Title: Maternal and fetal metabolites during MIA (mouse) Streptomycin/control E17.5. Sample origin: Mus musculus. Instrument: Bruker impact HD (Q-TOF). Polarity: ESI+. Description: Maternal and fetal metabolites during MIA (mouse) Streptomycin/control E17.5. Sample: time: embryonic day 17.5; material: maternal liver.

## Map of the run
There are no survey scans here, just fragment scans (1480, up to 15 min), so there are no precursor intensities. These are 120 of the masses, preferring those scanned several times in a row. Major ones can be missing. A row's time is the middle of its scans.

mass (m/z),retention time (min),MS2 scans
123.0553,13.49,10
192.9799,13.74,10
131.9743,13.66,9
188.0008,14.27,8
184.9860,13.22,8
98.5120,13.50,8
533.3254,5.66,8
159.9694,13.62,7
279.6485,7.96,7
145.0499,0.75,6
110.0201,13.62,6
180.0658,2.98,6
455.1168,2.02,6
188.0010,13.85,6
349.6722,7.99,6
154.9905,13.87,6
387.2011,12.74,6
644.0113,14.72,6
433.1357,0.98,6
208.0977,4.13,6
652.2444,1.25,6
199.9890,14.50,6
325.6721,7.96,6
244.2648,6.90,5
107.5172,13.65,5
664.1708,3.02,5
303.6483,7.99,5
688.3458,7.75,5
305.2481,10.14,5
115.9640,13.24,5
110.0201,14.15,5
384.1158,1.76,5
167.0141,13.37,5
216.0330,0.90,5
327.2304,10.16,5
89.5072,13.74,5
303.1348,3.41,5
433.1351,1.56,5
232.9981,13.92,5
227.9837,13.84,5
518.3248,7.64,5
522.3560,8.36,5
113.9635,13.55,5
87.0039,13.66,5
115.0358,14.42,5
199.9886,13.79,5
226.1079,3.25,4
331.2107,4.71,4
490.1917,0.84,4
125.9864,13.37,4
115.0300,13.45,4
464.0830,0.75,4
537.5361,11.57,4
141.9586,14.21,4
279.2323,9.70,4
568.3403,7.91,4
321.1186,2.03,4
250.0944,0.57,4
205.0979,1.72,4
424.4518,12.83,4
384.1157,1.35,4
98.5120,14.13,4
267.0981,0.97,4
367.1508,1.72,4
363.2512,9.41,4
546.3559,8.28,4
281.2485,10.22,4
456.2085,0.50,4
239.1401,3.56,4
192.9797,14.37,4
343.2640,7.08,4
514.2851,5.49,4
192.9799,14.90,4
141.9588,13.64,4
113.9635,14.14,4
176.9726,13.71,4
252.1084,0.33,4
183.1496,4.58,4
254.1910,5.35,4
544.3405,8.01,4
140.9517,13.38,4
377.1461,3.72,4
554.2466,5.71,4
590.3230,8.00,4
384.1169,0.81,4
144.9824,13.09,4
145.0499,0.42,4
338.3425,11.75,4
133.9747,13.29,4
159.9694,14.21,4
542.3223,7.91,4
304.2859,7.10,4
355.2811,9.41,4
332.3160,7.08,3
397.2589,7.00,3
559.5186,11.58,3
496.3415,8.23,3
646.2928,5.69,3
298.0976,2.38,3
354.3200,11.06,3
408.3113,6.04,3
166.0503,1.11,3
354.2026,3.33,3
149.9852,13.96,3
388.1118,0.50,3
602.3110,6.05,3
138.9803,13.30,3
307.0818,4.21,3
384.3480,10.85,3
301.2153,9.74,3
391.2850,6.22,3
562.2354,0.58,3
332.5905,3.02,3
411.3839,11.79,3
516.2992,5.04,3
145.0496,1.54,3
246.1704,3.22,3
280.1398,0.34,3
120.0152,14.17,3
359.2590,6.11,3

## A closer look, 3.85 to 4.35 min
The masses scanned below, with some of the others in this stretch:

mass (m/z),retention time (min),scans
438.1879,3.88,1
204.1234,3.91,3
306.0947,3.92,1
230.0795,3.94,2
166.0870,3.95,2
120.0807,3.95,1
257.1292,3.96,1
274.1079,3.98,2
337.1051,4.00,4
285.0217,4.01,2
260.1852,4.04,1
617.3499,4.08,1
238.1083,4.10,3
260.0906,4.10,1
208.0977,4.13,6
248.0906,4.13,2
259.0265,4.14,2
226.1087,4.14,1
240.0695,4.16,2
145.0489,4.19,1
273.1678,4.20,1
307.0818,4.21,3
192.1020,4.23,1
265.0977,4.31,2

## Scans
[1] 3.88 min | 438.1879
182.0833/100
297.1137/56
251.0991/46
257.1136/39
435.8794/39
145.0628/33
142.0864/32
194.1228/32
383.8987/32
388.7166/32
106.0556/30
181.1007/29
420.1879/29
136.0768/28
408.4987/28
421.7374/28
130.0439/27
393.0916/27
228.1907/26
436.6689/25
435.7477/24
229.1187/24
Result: Best ion formula, uncertain: C20H28N3O8+.

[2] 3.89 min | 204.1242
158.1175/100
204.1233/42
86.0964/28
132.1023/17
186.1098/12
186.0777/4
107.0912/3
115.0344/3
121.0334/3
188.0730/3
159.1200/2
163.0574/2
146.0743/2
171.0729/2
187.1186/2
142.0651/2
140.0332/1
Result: The ion is C9H18NO4+. A better scan would help confirm this.
Annotated peaks: 86.0964 = C5H12N+ (loss of C4H6O4) | 132.1023 = C6H14NO2+ (loss of C3H4O2) | 158.1175 = C8H16NO2+ (loss of CH2O2) | 204.1233 = C9H18NO4+ precursor

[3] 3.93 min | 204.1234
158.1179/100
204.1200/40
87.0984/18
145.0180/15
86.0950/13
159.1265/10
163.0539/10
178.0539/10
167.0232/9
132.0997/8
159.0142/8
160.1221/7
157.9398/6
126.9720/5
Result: The ion is C9H18NO4+. A better scan would help confirm this.
Annotated peaks: 158.1179 = C8H16NO2+ (loss of CH2O2)

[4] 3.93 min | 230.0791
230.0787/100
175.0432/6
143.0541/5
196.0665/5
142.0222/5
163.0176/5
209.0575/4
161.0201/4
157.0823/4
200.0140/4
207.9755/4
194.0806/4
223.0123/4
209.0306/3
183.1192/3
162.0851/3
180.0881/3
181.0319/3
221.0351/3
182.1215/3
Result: The ion is C11H13NNaO3+. This ion alone may not settle the call.

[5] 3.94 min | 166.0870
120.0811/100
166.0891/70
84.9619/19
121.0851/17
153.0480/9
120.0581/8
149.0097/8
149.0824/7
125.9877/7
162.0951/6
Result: Mass differences fit CH2O2 to 120.0811. Fragments with one fitting formula: 120.0811 C8H10N+. Tentative formulas, best first: C9H12NO2+, score 0.71. The first would be C9H11NO2 as [M+H]+.

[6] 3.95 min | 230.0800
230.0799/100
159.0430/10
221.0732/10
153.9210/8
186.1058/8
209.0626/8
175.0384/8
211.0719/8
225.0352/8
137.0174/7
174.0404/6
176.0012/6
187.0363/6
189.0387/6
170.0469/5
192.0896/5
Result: The ion is C11H13NNaO3+. This ion alone may not settle the call.

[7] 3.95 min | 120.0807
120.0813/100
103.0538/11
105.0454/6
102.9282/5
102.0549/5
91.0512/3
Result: The ion is C8H10N+.

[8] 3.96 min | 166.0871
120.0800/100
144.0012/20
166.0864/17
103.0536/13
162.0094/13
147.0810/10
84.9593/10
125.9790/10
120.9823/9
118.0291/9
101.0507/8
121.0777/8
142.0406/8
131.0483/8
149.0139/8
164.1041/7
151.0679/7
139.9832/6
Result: The ion is C9H12NO2+. Possibly formed in the source.
Annotated peaks: 103.0536 = C8H7+ (loss of CH5NO2) | 118.0291 = C7H4NO+ | 120.0800 = C8H10N+ (loss of CH2O2) | 131.0483 = C9H7O+ (loss of H2O + NH3) | 166.0864 = C9H12NO2+ precursor

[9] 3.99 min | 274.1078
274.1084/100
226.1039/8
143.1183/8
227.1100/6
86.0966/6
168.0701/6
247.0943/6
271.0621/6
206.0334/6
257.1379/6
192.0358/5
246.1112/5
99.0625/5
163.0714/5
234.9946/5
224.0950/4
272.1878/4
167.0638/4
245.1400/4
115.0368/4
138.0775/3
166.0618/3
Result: Mass differences fit CH4S to 226.1039. Fragments with one fitting formula: 86.0966 C5H12N+.

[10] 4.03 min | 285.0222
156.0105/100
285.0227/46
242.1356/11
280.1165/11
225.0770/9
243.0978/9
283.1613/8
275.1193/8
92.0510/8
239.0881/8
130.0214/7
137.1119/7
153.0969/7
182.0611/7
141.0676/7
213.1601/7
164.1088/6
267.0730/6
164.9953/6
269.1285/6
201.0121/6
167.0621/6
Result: Tentatively Sulfachloropyridazine, Nc1ccc(S(=O)(=O)Nc2ccc(Cl)nn2)cc1 (C10H9ClN4O2S, [M+H]+).
Chance of each structure for C10H9ClN4O2S [M+H]+: Sulfachloropyridazine, Nc1ccc(S(=O)(=O)Nc2ccc(Cl)nn2)cc1 (58%) | Sulfaclozine, Nc1ccc(S(=O)(=O)Nc2cncc(Cl)n2)cc1 (27%) | other (15%)

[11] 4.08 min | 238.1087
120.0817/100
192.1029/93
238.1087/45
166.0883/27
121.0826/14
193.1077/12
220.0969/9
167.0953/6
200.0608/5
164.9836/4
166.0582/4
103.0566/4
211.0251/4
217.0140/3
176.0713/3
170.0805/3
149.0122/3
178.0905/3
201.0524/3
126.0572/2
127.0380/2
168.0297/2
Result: Tentatively N-lactoyl-phenylalanine, CC(O)C(=O)NC(Cc1ccccc1)C(=O)O (C12H15NO4, [M+H]+).
Chance of each structure for C12H15NO4 [M+H]+: N-lactoyl-phenylalanine, CC(O)C(=O)NC(Cc1ccccc1)C(=O)O (53%) | 3-hydroxypropionyl phenylalanine, O=C(CCO)NC(Cc1ccccc1)C(=O)O (7%) | other (40%)
Annotated peaks: 120.0817 = C8H10N+ (loss of C4H6O4) | 192.1029 = C11H14NO2+ (loss of CH2O2) | 220.0969 = C12H14NO3+ (loss of H2O) | 238.1087 = C12H16NO4+ precursor

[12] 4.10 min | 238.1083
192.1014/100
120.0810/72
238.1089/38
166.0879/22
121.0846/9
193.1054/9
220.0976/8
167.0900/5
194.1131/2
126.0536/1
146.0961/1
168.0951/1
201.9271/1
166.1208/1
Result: Tentatively N-lactoyl-phenylalanine, CC(O)C(=O)NC(Cc1ccccc1)C(=O)O (C12H15NO4, [M+H]+).
Chance of each structure for C12H15NO4 [M+H]+: N-lactoyl-phenylalanine, CC(O)C(=O)NC(Cc1ccccc1)C(=O)O (55%) | 3-hydroxypropionyl phenylalanine, O=C(CCO)NC(Cc1ccccc1)C(=O)O (7%) | other (38%)
Annotated peaks: 120.0810 = C8H10N+ (loss of C4H6O4) | 166.0879 = C9H12NO2+ (loss of C3H4O2) | 192.1014 = C11H14NO2+ (loss of CH2O2) | 220.0976 = C12H14NO3+ (loss of H2O) | 238.1089 = C12H16NO4+ precursor

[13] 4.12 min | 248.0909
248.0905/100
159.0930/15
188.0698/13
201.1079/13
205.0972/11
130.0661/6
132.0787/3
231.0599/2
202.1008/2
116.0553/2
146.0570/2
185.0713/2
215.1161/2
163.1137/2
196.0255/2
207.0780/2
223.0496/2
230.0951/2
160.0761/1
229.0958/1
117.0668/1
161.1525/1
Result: Best ion formula, uncertain: C11H15NNaO4+. This ion alone may not settle the call.

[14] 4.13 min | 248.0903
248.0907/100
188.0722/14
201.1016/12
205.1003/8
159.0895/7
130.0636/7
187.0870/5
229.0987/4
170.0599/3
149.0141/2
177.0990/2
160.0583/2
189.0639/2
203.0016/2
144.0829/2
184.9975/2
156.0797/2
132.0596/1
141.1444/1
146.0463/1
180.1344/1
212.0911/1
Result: Ion C11H15NNaO4+, likely [M+Na]+ of C11H15NO4; structure open. This ion alone may not settle the call.
Annotated peaks: 130.0636 = C7H9NNa+ (loss of C4H6O4) | 146.0463 = C5H8NO4+ (loss of C6H7Na) | 156.0797 = C9H11NNa+ (loss of C2H4O4) | 160.0583 = C4H11NNaO4+ (loss of C7H4) | 170.0599 = C11H8NO+ | 188.0722 = C11H10NO2+ | 248.0907 = C11H15NNaO4+ precursor

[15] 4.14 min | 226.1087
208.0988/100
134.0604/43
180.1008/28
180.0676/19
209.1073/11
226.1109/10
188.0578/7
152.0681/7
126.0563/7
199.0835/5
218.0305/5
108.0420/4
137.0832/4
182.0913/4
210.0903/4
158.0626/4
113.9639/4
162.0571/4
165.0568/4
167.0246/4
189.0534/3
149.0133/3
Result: Comes out with scan 14, and the two masses fit one molecule, C11H15NO4, as [M+Na]+ there and [M+H]+ here. So this ion is probably C11H16NO4+.
Annotated peaks: 126.0563 = C6H8NO2+ (loss of C5H8O2) | 134.0604 = C8H8NO+ (loss of C3H8O3) | 208.0988 = C11H14NO3+ (loss of H2O)

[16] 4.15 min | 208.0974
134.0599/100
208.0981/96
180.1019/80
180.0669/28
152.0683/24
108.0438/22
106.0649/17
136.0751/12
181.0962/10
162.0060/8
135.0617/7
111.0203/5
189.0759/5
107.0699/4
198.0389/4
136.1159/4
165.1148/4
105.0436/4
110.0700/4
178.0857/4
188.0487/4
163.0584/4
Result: The ion is C11H14NO3+.
Annotated peaks: 106.0649 = C7H8N+ (loss of C4H6O3) | 108.0438 = C6H6NO+ (loss of C5H8O2) | 134.0599 = C8H8NO+ (loss of C3H6O2) | 136.0751 = C8H10NO+ (loss of C3H4O2) | 178.0857 = C10H12NO2+ (loss of CH2O) | 180.0669 = C9H10NO3+ (loss of C2H4) | 180.1019 = C10H14NO2+ (loss of CO) | 208.0981 = C11H14NO3+ precursor

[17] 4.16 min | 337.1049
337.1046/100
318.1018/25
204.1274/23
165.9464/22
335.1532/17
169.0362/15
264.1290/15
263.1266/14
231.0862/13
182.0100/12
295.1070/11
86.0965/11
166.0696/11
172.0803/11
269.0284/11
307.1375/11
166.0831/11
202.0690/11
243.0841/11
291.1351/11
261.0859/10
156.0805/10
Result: Fragments with one fitting formula: 86.0965 C5H12N+.

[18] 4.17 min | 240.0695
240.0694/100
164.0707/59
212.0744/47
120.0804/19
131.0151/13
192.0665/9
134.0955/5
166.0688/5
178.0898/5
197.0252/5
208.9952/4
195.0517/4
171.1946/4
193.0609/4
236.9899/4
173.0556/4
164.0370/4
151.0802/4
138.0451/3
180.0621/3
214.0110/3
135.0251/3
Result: Best ion formula, uncertain: C11H14NO3S+.
Chance of each structure for C11H13NO3S [M+H]+: CSCCC1C(=O)OCc2ccc(C=O)n21 (10%) | other (90%)
Annotated peaks: 120.0804 = C8H10N+ (loss of C3H4O3S) | 134.0955 = C9H12N+ (loss of C2H2O3S) | 164.0370 = C5H10NO3S+ (loss of C6H4) | 164.0707 = C9H10NO2+ (loss of C2H4OS) | 166.0688 = C9H12NS+ (loss of C2H2O3) | 192.0665 = C10H10NO3+ (loss of CH4S) | 212.0744 = C10H14NO2S+ (loss of CO) | 240.0694 = C11H14NO3S+ precursor

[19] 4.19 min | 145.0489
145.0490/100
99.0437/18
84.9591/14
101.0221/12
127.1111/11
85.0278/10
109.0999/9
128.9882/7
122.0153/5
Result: The ion is C6H9O4+.

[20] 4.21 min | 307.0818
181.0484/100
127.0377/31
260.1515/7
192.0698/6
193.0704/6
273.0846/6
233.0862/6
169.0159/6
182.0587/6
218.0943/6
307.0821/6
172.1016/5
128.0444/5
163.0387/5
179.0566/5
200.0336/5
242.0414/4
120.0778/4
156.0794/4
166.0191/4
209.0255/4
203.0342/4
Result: Ion C15H15O7+, likely [M+H]+ of C15H14O7; structure open.
Annotated peaks: 163.0387 = C9H7O3+ (loss of C6H8O4) | 181.0484 = C9H9O4+ (loss of C6H6O3) | 307.0821 = C15H15O7+ precursor

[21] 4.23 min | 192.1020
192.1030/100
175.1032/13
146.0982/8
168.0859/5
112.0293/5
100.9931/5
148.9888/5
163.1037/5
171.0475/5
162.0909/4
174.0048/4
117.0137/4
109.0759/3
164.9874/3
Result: Best ion formula, uncertain: C11H14NO2+.

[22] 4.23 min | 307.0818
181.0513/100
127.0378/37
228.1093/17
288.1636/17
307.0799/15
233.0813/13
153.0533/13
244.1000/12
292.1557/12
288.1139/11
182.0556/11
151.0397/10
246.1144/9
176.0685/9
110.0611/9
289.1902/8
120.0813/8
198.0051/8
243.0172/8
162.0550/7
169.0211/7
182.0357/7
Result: Best ion formula, uncertain: C15H15O7+.

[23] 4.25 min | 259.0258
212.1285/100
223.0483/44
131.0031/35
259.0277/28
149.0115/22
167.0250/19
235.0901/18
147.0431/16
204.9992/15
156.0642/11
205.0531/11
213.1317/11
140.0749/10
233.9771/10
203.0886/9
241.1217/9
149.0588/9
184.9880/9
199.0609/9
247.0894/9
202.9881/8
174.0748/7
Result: Mass differences fit HCl to 223.0483.

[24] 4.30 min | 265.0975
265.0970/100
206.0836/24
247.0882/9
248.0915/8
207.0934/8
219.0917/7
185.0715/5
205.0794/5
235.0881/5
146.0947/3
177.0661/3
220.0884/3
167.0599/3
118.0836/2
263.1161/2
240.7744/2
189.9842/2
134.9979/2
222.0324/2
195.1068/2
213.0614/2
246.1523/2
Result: Tentatively Perlolyrine, OCc1ccc(-c2nccc3c2[nH]c2ccccc23)o1 (C16H12N2O2, [M+H]+).
Chance of each structure for C16H12N2O2 [M+H]+: Perlolyrine, OCc1ccc(-c2nccc3c2[nH]c2ccccc23)o1 (67%) | other (33%)
Annotated peaks: 167.0599 = C11H7N2+ (loss of C5H6O2) | 177.0661 = C9H9N2O2+ (loss of C7H4) | 185.0715 = C11H9N2O+ (loss of C5H4O) | 207.0934 = C14H11N2+ (loss of C2H2O2) | 219.0917 = C15H11N2+ (loss of CH2O2) | 235.0881 = C15H11N2O+ (loss of CH2O) | 247.0882 = C16H11N2O+ (loss of H2O) | 265.0970 = C16H13N2O2+ precursor

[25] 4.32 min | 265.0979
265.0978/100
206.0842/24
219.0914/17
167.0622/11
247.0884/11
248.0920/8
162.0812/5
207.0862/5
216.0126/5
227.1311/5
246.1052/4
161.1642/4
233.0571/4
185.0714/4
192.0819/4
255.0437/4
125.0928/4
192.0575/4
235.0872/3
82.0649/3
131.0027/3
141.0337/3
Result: Ion C16H13N2O2+, likely [M+H]+ of C16H12N2O2; structure open.

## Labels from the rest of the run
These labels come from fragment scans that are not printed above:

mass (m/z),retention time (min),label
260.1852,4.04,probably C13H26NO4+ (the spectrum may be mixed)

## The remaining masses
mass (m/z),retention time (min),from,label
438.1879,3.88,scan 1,tentatively C20H28N3O8+
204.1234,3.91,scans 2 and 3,probably C9H18NO4+
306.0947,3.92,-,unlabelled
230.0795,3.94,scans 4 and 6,probably C11H13NNaO3+
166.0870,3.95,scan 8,C9H12NO2+
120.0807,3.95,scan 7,probably C8H10N+
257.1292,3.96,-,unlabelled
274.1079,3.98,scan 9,unlabelled
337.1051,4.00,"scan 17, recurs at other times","unlabelled (perhaps background, or a peak's tail)"
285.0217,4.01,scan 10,"tentatively Sulfachloropyridazine, C10H9ClN4O2S [M+H]+, often an added standard"
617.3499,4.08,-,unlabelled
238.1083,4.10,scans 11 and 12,"tentatively N-lactoyl-phenylalanine, C12H15NO4 [M+H]+"
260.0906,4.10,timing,probably [M+Na]+ of the molecule that gives 238.1083 (tentatively N-lactoyl-phenylalanine)
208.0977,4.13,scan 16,C11H14NO3+
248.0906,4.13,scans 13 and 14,probably C11H15NO4 [M+Na]+
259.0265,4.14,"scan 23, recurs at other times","unlabelled (perhaps background, or a peak's tail)"
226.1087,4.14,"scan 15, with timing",probably [M+H]+ of the molecule that gives 248.0906 (C11H15NO4)
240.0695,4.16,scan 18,tentatively C11H14NO3S+
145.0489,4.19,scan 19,probably C6H9O4+
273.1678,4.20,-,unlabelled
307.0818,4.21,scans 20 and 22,probably C15H14O7 [M+H]+
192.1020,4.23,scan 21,tentatively C11H14NO2+
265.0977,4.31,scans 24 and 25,"tentatively Perlolyrine, C16H12N2O2 [M+H]+"

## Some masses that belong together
- At 4.10 min, 2 masses probably come from one molecule, tentatively N-lactoyl-phenylalanine (C12H15NO4): 238.1083 [M+H]+ and 260.0906 [M+Na]+.
- At 4.13 min, 2 masses probably come from one molecule, C11H15NO4: 248.0906 [M+Na]+ and 226.1087 [M+H]+.